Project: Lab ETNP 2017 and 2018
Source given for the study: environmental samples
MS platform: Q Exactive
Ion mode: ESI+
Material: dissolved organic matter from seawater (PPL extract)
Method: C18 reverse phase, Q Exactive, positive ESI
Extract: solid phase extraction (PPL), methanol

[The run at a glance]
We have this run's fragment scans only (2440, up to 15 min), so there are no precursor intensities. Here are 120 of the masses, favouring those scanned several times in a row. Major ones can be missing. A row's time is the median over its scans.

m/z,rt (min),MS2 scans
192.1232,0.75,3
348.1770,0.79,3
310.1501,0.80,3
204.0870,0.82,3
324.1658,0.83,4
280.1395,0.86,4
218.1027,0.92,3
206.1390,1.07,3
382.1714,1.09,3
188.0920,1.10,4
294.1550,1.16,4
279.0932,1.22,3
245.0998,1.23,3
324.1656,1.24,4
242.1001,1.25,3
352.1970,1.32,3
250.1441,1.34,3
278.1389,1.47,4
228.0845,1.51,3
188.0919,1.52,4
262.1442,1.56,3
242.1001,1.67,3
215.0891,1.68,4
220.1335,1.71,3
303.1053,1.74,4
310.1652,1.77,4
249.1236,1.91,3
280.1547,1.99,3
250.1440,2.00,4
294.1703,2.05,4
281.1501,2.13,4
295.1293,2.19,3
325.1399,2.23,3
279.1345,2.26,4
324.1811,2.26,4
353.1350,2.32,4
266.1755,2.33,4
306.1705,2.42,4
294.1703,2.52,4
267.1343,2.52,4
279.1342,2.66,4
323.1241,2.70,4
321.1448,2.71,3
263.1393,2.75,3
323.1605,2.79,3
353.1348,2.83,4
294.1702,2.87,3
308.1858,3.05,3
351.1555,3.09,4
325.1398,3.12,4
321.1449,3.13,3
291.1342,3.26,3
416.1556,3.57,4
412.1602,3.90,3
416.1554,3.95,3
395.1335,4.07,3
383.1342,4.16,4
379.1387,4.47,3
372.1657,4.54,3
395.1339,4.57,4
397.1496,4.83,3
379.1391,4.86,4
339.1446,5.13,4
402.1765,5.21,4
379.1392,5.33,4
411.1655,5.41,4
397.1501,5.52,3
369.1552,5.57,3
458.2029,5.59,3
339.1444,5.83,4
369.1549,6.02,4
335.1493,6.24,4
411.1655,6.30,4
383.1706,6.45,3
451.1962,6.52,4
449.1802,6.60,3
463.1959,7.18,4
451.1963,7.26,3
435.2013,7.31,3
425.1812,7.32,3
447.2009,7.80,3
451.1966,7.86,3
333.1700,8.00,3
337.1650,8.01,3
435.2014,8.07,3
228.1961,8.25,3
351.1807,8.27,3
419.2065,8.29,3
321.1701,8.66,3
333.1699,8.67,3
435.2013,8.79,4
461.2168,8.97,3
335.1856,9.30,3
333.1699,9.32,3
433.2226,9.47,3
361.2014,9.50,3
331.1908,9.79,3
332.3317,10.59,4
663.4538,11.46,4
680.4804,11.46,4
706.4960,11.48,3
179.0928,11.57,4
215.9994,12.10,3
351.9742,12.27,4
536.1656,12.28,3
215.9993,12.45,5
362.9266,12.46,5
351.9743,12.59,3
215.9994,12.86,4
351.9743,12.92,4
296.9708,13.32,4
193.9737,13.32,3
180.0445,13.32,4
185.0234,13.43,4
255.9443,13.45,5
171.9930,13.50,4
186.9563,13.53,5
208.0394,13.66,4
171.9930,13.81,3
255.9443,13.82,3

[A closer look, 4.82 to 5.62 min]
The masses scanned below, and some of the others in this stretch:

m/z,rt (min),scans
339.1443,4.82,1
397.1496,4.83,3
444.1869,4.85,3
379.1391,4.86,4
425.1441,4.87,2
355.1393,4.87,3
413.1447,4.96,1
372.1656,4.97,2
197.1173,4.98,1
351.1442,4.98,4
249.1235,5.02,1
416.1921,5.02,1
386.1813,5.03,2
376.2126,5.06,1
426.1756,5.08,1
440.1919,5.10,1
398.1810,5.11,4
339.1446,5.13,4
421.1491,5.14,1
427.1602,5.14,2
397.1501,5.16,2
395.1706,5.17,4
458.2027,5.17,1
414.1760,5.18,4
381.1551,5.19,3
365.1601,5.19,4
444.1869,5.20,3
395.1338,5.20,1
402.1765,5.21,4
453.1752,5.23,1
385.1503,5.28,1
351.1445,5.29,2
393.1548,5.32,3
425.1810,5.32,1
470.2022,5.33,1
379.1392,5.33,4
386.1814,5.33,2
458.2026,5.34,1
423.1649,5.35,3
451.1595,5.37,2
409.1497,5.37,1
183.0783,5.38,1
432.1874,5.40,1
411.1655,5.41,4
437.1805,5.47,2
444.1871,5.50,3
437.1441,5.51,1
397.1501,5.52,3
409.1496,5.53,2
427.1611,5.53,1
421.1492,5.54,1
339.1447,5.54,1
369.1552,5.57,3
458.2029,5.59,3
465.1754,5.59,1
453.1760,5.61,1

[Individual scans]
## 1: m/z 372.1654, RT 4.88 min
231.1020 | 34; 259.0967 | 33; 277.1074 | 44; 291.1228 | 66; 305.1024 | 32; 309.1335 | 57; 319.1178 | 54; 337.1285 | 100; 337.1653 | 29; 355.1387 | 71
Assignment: C17H26NO8+; most likely C17H22O8 as [M+NH4]+. No structure assigned. Confidence 0.98.
Peak assignments:
  231.1020 = C14H15O3+
  259.0967 = C15H15O4+
  277.1074 = C15H17O5+
  291.1228 = C16H19O5+
  305.1024 = C16H17O6+
  309.1335 = C16H21O6+ (CH5NO2 lost)
  319.1178 = C17H19O6+ (2 H2O + NH3 lost)
  337.1285 = C17H21O7+ (H2O + NH3 lost)
  355.1387 = C17H23O8+ (NH3 lost)

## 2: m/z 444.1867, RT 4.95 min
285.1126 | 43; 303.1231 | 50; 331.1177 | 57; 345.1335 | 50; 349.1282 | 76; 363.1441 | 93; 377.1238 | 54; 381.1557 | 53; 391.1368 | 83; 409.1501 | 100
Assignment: C20H30NO10+; most likely C20H26O10 as [M+NH4]+. No structure assigned. Confidence 0.98.
Peak assignments:
  285.1126 = C17H17O4+
  303.1231 = C17H19O5+
  331.1177 = C18H19O6+
  345.1335 = C19H21O6+
  349.1282 = C18H21O7+
  363.1441 = C19H23O7+
  377.1238 = C19H21O8+
  381.1557 = C19H25O8+ (CH5NO2 lost)
  409.1501 = C20H25O9+ (H2O + NH3 lost)

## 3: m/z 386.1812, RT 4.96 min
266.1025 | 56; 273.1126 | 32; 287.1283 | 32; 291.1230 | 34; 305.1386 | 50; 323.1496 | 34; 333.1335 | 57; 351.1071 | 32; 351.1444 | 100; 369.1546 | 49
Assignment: Ion formula C18H28NO8+; adduct and structure open. Confidence 1.00.
Peak assignments:
  266.1025 = C13H16NO5+
  273.1126 = C16H17O4+
  287.1283 = C17H19O4+
  291.1230 = C16H19O5+
  305.1386 = C17H21O5+
  323.1496 = C17H23O6+ (CH5NO2 lost)
  333.1335 = C18H21O6+ (2 H2O + NH3 lost)
  351.1444 = C18H23O7+ (H2O + NH3 lost)
  369.1546 = C18H25O8+ (NH3 lost)

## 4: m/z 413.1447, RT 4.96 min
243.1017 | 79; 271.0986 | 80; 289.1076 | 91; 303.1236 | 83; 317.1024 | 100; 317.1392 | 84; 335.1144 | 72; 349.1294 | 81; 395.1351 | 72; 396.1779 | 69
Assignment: C19H25O10+; most likely C19H24O10 as [M+H]+. No structure assigned. Confidence 0.96.
Peak assignments:
  243.1017 = C15H15O3+
  289.1076 = C16H17O5+
  303.1236 = C17H19O5+
  317.1024 = C17H17O6+
  317.1392 = C18H21O5+ (CH4O5 lost)
  349.1294 = C18H21O7+ (CH2O2 + H2O lost)
  395.1351 = C19H23O9+ (H2O lost)

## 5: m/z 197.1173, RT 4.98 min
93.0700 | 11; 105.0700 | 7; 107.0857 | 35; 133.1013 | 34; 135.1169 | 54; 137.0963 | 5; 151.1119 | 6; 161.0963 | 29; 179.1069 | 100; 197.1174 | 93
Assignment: Loliolide, C11H16O3, [M+H]+, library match (level 2). SMILES OC1CC(C)(C)C2=CC(=O)OC2(C)C1.
Peak assignments:
  93.0700 = C7H9+
  105.0700 = C8H9+ (C3H8O3 lost)
  107.0857 = C8H11+ (C3H6O3 lost)
  133.1013 = C10H13+ (CH2O2 + H2O lost)
  135.1169 = C10H15+ (CH2O3 lost)
  137.0963 = C9H13O+ (C2H4O2 lost)
  151.1119 = C10H15O+ (CH2O2 lost)
  161.0963 = C11H13O+ (2 H2O lost)
  179.1069 = C11H15O2+ (H2O lost)
  197.1174 = C11H17O3+ precursor

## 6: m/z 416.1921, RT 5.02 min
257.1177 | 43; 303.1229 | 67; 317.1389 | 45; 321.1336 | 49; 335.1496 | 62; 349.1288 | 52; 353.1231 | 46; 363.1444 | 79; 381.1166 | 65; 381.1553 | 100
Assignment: C19H30NO9+; most likely C19H26O9 as [M+NH4]+. No structure assigned. Confidence 0.97.
Peak assignments:
  257.1177 = C16H17O3+
  303.1229 = C17H19O5+
  317.1389 = C18H21O5+
  321.1336 = C17H21O6+
  335.1496 = C18H23O6+
  349.1288 = C18H21O7+
  353.1231 = C17H21O8+
  363.1444 = C19H23O7+ (2 H2O + NH3 lost)
  381.1553 = C19H25O8+ (H2O + NH3 lost)

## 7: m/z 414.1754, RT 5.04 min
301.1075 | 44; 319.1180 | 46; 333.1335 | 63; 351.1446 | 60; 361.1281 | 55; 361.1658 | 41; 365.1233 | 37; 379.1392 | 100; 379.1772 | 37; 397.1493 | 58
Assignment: C19H28NO9+; most likely C19H24O9 as [M+NH4]+. No structure assigned. Confidence 0.97.
Peak assignments:
  301.1075 = C17H17O5+
  319.1180 = C17H19O6+
  333.1335 = C18H21O6+
  351.1446 = C18H23O7+ (CH5NO2 lost)
  361.1281 = C19H21O7+ (2 H2O + NH3 lost)
  365.1233 = C18H21O8+
  379.1392 = C19H23O8+ (H2O + NH3 lost)
  397.1493 = C19H25O9+ (NH3 lost)

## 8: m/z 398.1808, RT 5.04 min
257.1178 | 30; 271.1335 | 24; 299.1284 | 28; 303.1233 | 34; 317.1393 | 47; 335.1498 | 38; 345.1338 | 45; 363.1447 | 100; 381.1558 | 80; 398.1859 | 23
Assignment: C19H28NO8+; most likely C19H24O8 as [M+NH4]+. No structure assigned. Confidence 0.98.
Peak assignments:
  257.1178 = C16H17O3+
  271.1335 = C17H19O3+
  299.1284 = C18H19O4+
  303.1233 = C17H19O5+
  317.1393 = C18H21O5+
  335.1498 = C18H23O6+ (CH5NO2 lost)
  345.1338 = C19H21O6+ (2 H2O + NH3 lost)
  363.1447 = C19H23O7+ (H2O + NH3 lost)
  381.1558 = C19H25O8+ (NH3 lost)
  398.1859 = C19H28NO8+ precursor

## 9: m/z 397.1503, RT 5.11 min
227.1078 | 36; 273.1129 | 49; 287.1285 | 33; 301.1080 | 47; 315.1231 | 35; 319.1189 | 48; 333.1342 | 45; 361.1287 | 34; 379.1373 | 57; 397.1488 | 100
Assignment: C19H25O9+; most likely C19H24O9 as [M+H]+. No structure assigned. Confidence 0.95.
Peak assignments:
  227.1078 = C15H15O2+
  273.1129 = C16H17O4+
  287.1285 = C17H19O4+
  301.1080 = C17H17O5+
  315.1231 = C18H19O5+
  319.1189 = C17H19O6+ (C2H6O3 lost)
  333.1342 = C18H21O6+ (CH2O2 + H2O lost)
  361.1287 = C19H21O7+ (2 H2O lost)
  397.1488 = C19H25O9+ precursor

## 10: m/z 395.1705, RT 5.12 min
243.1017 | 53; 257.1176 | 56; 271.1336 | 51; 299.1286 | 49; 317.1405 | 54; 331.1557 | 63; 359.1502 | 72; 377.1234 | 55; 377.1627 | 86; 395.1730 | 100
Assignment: C20H27O8+; most likely C20H26O8 as [M+H]+. No structure assigned. Confidence 0.94.
Peak assignments:
  243.1017 = C15H15O3+
  257.1176 = C16H17O3+
  271.1336 = C17H19O3+
  299.1286 = C18H19O4+
  359.1502 = C20H23O6+ (2 H2O lost)
  395.1730 = C20H27O8+ precursor

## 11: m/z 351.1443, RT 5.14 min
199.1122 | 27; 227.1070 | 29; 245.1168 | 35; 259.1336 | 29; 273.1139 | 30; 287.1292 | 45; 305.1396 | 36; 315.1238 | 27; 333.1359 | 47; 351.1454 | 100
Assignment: C18H23O7+; most likely C18H22O7 as [M+H]+. No structure assigned. Confidence 0.96.
Peak assignments:
  199.1122 = C14H15O+
  227.1070 = C15H15O2+
  245.1168 = C15H17O3+
  259.1336 = C16H19O3+ (C2H4O4 lost)
  287.1292 = C17H19O4+ (CH2O2 + H2O lost)
  305.1396 = C17H21O5+ (CH2O2 lost)
  315.1238 = C18H19O5+ (2 H2O lost)
  351.1454 = C18H23O7+ precursor

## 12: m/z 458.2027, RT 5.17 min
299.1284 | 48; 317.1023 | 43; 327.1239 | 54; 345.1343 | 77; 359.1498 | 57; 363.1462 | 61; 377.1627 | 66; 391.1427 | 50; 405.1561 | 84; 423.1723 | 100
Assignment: Ion formula C21H32NO10+; adduct and structure open. Another ion of the same compound would help confirm this.

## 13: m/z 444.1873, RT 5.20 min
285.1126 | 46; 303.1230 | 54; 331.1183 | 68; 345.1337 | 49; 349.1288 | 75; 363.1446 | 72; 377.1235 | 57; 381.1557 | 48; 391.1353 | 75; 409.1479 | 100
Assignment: C20H30NO10+; most likely C20H26O10 as [M+NH4]+. No structure assigned. Confidence 0.98.
Peak assignments:
  285.1126 = C17H17O4+
  303.1230 = C17H19O5+
  331.1183 = C18H19O6+
  345.1337 = C19H21O6+
  349.1288 = C18H21O7+
  363.1446 = C19H23O7+
  377.1235 = C19H21O8+
  381.1557 = C19H25O8+ (CH5NO2 lost)

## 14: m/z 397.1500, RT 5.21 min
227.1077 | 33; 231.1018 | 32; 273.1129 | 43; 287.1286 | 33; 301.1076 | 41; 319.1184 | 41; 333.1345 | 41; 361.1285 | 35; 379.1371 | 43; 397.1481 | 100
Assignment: C19H25O9+; most likely C19H24O9 as [M+H]+. No structure assigned. Confidence 0.95.
Peak assignments:
  227.1077 = C15H15O2+
  231.1018 = C14H15O3+
  273.1129 = C16H17O4+
  287.1286 = C17H19O4+
  301.1076 = C17H17O5+
  319.1184 = C17H19O6+ (C2H6O3 lost)
  333.1345 = C18H21O6+ (CH2O2 + H2O lost)
  361.1285 = C19H21O7+ (2 H2O lost)
  397.1481 = C19H25O9+ precursor

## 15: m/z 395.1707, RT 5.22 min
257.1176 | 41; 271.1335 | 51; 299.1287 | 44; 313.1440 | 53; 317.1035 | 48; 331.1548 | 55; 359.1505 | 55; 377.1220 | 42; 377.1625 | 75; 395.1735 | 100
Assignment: C20H27O8+; most likely C20H26O8 as [M+H]+. No structure assigned. Confidence 0.95.
Peak assignments:
  257.1176 = C16H17O3+
  271.1335 = C17H19O3+
  299.1287 = C18H19O4+
  313.1440 = C19H21O4+
  317.1035 = C17H17O6+
  331.1548 = C19H23O5+ (CH2O2 + H2O lost)
  359.1505 = C20H23O6+ (2 H2O lost)
  395.1735 = C20H27O8+ precursor

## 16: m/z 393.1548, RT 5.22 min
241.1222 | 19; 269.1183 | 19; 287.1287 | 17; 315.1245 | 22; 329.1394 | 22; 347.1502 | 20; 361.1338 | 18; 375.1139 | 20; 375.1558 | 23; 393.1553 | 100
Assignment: C20H25O8+; most likely C20H24O8 as [M+H]+. No structure assigned. Confidence 0.85.
Peak assignments:
  241.1222 = C16H17O2+
  269.1183 = C17H17O3+
  287.1287 = C17H19O4+
  329.1394 = C19H21O5+ (CH2O2 + H2O lost)
  347.1502 = C19H23O6+ (CH2O2 lost)
  393.1553 = C20H25O8+ precursor

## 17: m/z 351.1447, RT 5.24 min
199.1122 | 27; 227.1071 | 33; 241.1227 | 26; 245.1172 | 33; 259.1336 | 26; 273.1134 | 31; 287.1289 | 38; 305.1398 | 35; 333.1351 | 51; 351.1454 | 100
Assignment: C18H23O7+; most likely C18H22O7 as [M+H]+. No structure assigned. Confidence 0.88.
Peak assignments:
  199.1122 = C14H15O+
  227.1071 = C15H15O2+
  241.1227 = C16H17O2+
  245.1172 = C15H17O3+
  259.1336 = C16H19O3+ (C2H4O4 lost)
  273.1134 = C16H17O4+ (C2H6O3 lost)
  287.1289 = C17H19O4+ (CH2O2 + H2O lost)
  305.1398 = C17H21O5+ (CH2O2 lost)
  351.1454 = C18H23O7+ precursor

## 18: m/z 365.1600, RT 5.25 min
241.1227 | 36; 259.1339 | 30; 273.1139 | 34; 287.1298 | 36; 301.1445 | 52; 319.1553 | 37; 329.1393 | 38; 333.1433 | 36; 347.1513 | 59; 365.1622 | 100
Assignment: C19H25O7+; most likely C19H24O7 as [M+H]+. No structure assigned. Confidence 0.89.
Peak assignments:
  241.1227 = C16H17O2+
  259.1339 = C16H19O3+
  301.1445 = C18H21O4+ (CH2O2 + H2O lost)
  319.1553 = C18H23O5+ (CH2O2 lost)
  329.1393 = C19H21O5+ (2 H2O lost)
  365.1622 = C19H25O7+ precursor

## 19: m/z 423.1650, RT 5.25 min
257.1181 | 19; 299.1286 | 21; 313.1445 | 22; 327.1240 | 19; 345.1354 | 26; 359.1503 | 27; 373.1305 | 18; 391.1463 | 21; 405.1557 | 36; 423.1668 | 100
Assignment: C21H27O9+; most likely C21H26O9 as [M+H]+. No structure assigned. Confidence 0.85.
Peak assignments:
  257.1181 = C16H17O3+
  299.1286 = C18H19O4+
  313.1445 = C19H21O4+
  327.1240 = C19H19O5+
  359.1503 = C20H23O6+ (CH2O2 + H2O lost)
  405.1557 = C21H25O8+ (H2O lost)
  423.1668 = C21H27O9+ precursor

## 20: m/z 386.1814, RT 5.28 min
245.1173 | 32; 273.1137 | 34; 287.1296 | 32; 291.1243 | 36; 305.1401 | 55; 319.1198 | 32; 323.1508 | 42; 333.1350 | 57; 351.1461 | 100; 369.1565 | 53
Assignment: C18H28NO8+; most likely C18H24O8 as [M+NH4]+. No structure assigned.

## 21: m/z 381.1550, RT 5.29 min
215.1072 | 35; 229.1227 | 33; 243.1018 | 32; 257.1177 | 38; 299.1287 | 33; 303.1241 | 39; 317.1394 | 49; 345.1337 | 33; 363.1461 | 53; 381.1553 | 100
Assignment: C19H25O8+; most likely C19H24O8 as [M+H]+. No structure assigned. Confidence 0.92.
Peak assignments:
  215.1072 = C14H15O2+
  229.1227 = C15H17O2+
  243.1018 = C15H15O3+
  257.1177 = C16H17O3+
  299.1287 = C18H19O4+
  303.1241 = C17H19O5+ (C2H6O3 lost)
  317.1394 = C18H21O5+ (CH2O2 + H2O lost)
  345.1337 = C19H21O6+ (2 H2O lost)
  381.1553 = C19H25O8+ precursor

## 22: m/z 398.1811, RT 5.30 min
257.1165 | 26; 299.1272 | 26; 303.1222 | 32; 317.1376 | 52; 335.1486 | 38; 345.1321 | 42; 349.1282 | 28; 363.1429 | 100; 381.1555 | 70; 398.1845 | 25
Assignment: C19H28NO8+; most likely C19H24O8 as [M+NH4]+. No structure assigned. Confidence 0.98.
Peak assignments:
  299.1272 = C18H19O4+
  303.1222 = C17H19O5+
  335.1486 = C18H23O6+ (CH5NO2 lost)
  349.1282 = C18H21O7+
  381.1555 = C19H25O8+ (NH3 lost)
  398.1845 = C19H28NO8+ precursor

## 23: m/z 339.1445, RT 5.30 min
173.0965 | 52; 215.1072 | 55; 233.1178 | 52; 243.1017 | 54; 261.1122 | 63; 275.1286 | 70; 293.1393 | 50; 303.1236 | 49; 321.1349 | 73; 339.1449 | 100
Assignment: C17H23O7+; most likely C17H22O7 as [M+H]+. No structure assigned. Confidence 0.95.
Peak assignments:
  173.0965 = C12H13O+
  215.1072 = C14H15O2+
  233.1178 = C14H17O3+
  243.1017 = C15H15O3+
  261.1122 = C15H17O4+ (C2H6O3 lost)
  275.1286 = C16H19O4+ (CH2O2 + H2O lost)
  293.1393 = C16H21O5+ (CH2O2 lost)
  303.1236 = C17H19O5+ (2 H2O lost)
  339.1449 = C17H23O7+ precursor

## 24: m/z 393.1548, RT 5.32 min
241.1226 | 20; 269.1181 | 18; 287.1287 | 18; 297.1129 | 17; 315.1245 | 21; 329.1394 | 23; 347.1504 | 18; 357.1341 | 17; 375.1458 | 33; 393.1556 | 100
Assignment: C20H25O8+; most likely C20H24O8 as [M+H]+. No structure assigned. Confidence 0.91.
Peak assignments:
  241.1226 = C16H17O2+
  269.1181 = C17H17O3+
  287.1287 = C17H19O4+
  297.1129 = C18H17O4+
  329.1394 = C19H21O5+ (CH2O2 + H2O lost)
  347.1504 = C19H23O6+ (CH2O2 lost)
  357.1341 = C20H21O6+ (2 H2O lost)
  393.1556 = C20H25O8+ precursor

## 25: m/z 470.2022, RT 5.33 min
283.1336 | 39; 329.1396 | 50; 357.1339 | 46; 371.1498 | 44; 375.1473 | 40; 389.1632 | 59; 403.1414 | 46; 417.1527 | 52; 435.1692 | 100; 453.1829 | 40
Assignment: C22H32NO10+; most likely C22H28O10 as [M+NH4]+. No structure assigned. Confidence 0.84.
Peak assignments:
  329.1396 = C19H21O5+
  357.1339 = C20H21O6+
  371.1498 = C21H23O6+

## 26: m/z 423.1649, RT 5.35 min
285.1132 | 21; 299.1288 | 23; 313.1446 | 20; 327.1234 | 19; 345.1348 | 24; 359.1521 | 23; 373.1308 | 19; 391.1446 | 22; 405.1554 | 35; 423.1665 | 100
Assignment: C21H27O9+; most likely C21H26O9 as [M+H]+. No structure assigned. Confidence 0.89.
Peak assignments:
  285.1132 = C17H17O4+
  299.1288 = C18H19O4+
  313.1446 = C19H21O4+
  327.1234 = C19H19O5+
  345.1348 = C19H21O6+ (C2H6O3 lost)
  405.1554 = C21H25O8+ (H2O lost)
  423.1665 = C21H27O9+ precursor

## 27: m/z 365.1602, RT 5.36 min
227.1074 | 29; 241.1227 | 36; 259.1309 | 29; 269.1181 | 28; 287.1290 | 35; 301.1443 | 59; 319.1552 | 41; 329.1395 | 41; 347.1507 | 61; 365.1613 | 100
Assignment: C19H25O7+; most likely C19H24O7 as [M+H]+. No structure assigned. Confidence 0.89.
Peak assignments:
  227.1074 = C15H15O2+
  241.1227 = C16H17O2+
  269.1181 = C17H17O3+
  287.1290 = C17H19O4+ (C2H6O3 lost)
  301.1443 = C18H21O4+ (CH2O2 + H2O lost)
  319.1552 = C18H23O5+ (CH2O2 lost)
  329.1395 = C19H21O5+ (2 H2O lost)
  365.1613 = C19H25O7+ precursor

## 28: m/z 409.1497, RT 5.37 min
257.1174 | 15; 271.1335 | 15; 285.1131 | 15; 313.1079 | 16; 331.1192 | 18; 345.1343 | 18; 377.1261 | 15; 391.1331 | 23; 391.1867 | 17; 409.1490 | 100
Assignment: C20H25O9+; most likely C20H24O9 as [M+H]+. No structure assigned. Confidence 0.89.
Peak assignments:
  257.1174 = C16H17O3+
  271.1335 = C17H19O3+
  285.1131 = C17H17O4+
  313.1079 = C18H17O5+
  331.1192 = C18H19O6+ (C2H6O3 lost)
  345.1343 = C19H21O6+ (CH2O2 + H2O lost)
  409.1490 = C20H25O9+ precursor

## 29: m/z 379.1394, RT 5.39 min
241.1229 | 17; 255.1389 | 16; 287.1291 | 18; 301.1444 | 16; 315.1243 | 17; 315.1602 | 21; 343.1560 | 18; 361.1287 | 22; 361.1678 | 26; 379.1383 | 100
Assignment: Ion formula probably C19H23O8+. Confidence 0.81.
Peak assignments:
  241.1229 = C16H17O2+
  255.1389 = C17H19O2+
  287.1291 = C17H19O4+ (C2H4O4 lost)
  301.1444 = C18H21O4+ (CH2O4 lost)
  361.1287 = C19H21O7+ (H2O lost)
  379.1383 = C19H23O8+ precursor

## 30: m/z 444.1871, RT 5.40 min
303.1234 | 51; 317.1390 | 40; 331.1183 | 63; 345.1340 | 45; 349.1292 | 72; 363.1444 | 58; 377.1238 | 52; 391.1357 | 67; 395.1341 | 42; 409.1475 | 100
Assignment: C20H30NO10+; most likely C20H26O10 as [M+NH4]+. No structure assigned. Confidence 0.97.
Peak assignments:
  303.1234 = C17H19O5+
  317.1390 = C18H21O5+
  331.1183 = C18H19O6+
  345.1340 = C19H21O6+
  349.1292 = C18H21O7+
  363.1444 = C19H23O7+
  377.1238 = C19H21O8+
  395.1341 = C19H23O9+

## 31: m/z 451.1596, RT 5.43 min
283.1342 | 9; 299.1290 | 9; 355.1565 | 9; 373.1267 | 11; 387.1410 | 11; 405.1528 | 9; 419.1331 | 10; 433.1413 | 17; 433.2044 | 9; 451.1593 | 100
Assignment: Ion formula probably C22H27O10+. This scan alone may not settle the call. Confidence 0.78.
Peak assignments:
  283.1342 = C18H19O3+
  299.1290 = C18H19O4+
  419.1331 = C21H23O9+ (CH4O lost)
  451.1593 = C22H27O10+ precursor

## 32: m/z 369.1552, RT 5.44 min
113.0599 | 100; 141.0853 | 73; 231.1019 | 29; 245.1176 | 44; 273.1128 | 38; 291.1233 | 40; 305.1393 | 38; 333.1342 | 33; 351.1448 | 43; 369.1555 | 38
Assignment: C18H25O8+; most likely C18H24O8 as [M+H]+. No structure assigned. Confidence 0.79.
Peak assignments:
  113.0599 = C6H9O2+
  231.1019 = C14H15O3+
  245.1176 = C15H17O3+
  273.1128 = C16H17O4+
  291.1233 = C16H19O5+ (C2H6O3 lost)
  305.1393 = C17H21O5+ (CH2O2 + H2O lost)
  333.1342 = C18H21O6+ (2 H2O lost)
  351.1448 = C18H23O7+ (H2O lost)
  369.1555 = C18H25O8+ precursor

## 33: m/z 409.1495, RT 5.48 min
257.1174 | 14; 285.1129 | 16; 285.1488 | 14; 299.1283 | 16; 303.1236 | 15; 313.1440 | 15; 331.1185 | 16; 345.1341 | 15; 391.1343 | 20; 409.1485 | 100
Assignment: C20H25O9+; most likely C20H24O9 as [M+H]+. No structure assigned. Confidence 0.89.
Peak assignments:
  257.1174 = C16H17O3+
  285.1129 = C17H17O4+
  285.1488 = C18H21O3+
  299.1283 = C18H19O4+
  303.1236 = C17H19O5+
  313.1440 = C19H21O4+ (CH4O5 lost)
  331.1185 = C18H19O6+ (C2H6O3 lost)
  345.1341 = C19H21O6+ (CH2O2 + H2O lost)
  409.1485 = C20H25O9+ precursor

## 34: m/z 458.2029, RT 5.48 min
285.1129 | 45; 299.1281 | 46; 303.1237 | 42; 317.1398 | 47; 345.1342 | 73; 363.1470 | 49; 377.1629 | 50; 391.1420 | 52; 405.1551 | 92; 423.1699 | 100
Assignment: C21H32NO10+; most likely C21H28O10 as [M+NH4]+. No structure assigned. Confidence 0.96.
Peak assignments:
  299.1281 = C18H19O4+
  317.1398 = C18H21O5+
  345.1342 = C19H21O6+
  405.1551 = C21H25O8+ (2 H2O + NH3 lost)

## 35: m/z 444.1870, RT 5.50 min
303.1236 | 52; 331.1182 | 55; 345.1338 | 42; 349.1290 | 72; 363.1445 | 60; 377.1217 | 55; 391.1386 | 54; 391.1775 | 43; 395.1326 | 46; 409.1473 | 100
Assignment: C20H30NO10+; most likely C20H26O10 as [M+NH4]+. No structure assigned. Confidence 0.96.
Peak assignments:
  303.1236 = C17H19O5+
  331.1182 = C18H19O6+
  345.1338 = C19H21O6+
  349.1290 = C18H21O7+
  363.1445 = C19H23O7+
  391.1386 = C20H23O8+ (2 H2O + NH3 lost)

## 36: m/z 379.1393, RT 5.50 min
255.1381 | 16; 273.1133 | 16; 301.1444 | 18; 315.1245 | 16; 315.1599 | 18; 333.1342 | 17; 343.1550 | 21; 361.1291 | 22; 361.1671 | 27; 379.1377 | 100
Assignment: Ion formula probably C19H23O8+. Confidence 0.81.
Peak assignments:
  255.1381 = C17H19O2+
  273.1133 = C16H17O4+
  301.1444 = C18H21O4+ (CH2O4 lost)
  333.1342 = C18H21O6+ (CH2O2 lost)
  361.1291 = C19H21O7+ (H2O lost)
  379.1377 = C19H23O8+ precursor

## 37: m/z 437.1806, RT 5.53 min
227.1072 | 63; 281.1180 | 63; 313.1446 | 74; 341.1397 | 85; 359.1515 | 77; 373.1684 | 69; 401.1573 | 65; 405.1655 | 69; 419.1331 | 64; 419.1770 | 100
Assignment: C22H29O9+; most likely C22H28O9 as [M+H]+. No structure assigned. Confidence 0.93.
Peak assignments:
  227.1072 = C15H15O2+
  313.1446 = C19H21O4+
  341.1397 = C20H21O5+

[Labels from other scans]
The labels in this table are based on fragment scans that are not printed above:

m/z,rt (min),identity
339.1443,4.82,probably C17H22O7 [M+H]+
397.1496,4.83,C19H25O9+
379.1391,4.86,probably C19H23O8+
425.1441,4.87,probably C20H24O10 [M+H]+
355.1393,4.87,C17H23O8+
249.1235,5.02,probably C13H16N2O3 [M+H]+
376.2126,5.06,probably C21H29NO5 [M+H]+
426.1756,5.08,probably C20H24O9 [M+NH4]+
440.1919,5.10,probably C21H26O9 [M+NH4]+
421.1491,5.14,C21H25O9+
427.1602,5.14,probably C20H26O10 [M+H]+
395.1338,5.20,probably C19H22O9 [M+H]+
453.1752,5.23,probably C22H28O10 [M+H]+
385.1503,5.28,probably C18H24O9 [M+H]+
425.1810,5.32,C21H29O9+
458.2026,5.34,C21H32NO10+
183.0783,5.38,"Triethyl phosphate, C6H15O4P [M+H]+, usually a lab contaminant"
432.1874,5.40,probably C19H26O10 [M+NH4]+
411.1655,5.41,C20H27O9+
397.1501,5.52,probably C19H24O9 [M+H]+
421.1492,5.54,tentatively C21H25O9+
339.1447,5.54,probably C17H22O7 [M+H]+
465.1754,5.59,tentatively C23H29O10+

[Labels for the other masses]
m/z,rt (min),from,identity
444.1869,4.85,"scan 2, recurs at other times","probably C20H26O10 [M+NH4]+ (perhaps background, or a peak's tail)"
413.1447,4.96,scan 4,probably C19H24O10 [M+H]+
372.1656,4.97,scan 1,probably C17H22O8 [M+NH4]+
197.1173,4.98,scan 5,"putatively Loliolide, C11H16O3 [M+H]+"
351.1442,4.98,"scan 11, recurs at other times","probably C18H22O7 [M+H]+ (perhaps background, or a peak's tail)"
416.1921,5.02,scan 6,probably C19H26O9 [M+NH4]+
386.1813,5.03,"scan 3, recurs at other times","C18H28NO8+ (perhaps background, or a peak's tail)"
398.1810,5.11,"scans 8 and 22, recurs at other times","probably C19H24O8 [M+NH4]+ (perhaps background, or a peak's tail)"
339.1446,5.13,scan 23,probably C17H22O7 [M+H]+
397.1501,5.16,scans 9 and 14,probably C19H24O9 [M+H]+
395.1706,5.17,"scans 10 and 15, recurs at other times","probably C20H26O8 [M+H]+ (perhaps background, or a peak's tail)"
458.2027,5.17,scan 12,probably C21H32NO10+
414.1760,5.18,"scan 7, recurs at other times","probably C19H24O9 [M+NH4]+ (perhaps background, or a peak's tail)"
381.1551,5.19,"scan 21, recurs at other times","probably C19H24O8 [M+H]+ (perhaps background, or a peak's tail)"
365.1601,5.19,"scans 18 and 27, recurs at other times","probably C19H24O7 [M+H]+ (perhaps background, or a peak's tail)"
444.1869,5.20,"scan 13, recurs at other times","probably C20H26O10 [M+NH4]+ (perhaps background, or a peak's tail)"
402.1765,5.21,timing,probably [M+NH4]+ of the molecule that gives 385.1503 (C18H24O9)
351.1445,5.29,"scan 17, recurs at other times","probably C18H22O7 [M+H]+ (perhaps background, or a peak's tail)"
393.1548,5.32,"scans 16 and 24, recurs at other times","probably C20H24O8 [M+H]+ (perhaps background, or a peak's tail)"
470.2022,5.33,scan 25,probably C22H28O10 [M+NH4]+
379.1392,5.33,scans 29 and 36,tentatively C19H23O8+
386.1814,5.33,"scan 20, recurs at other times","probably C18H24O8 [M+NH4]+ (perhaps background, or a peak's tail)"
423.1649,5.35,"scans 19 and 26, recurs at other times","probably C21H26O9 [M+H]+ (perhaps background, or a peak's tail)"
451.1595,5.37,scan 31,tentatively C22H27O10+
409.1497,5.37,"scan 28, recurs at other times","probably C20H24O9 [M+H]+ (perhaps background, or a peak's tail)"
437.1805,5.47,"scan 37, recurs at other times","probably C22H28O9 [M+H]+ (perhaps background, or a peak's tail)"
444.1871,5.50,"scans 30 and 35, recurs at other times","probably C20H26O10 [M+NH4]+ (perhaps background, or a peak's tail)"
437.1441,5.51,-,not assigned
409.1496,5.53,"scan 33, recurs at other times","probably C20H24O9 [M+H]+ (perhaps background, or a peak's tail)"
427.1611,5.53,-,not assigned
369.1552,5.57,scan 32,probably C18H24O8 [M+H]+
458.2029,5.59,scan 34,probably C21H28O10 [M+NH4]+
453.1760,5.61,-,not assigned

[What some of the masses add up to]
- At 5.28 min, 2 masses probably come from one molecule, C18H24O9: 385.1503 [M+H]+ and 402.1765 [M+NH4]+.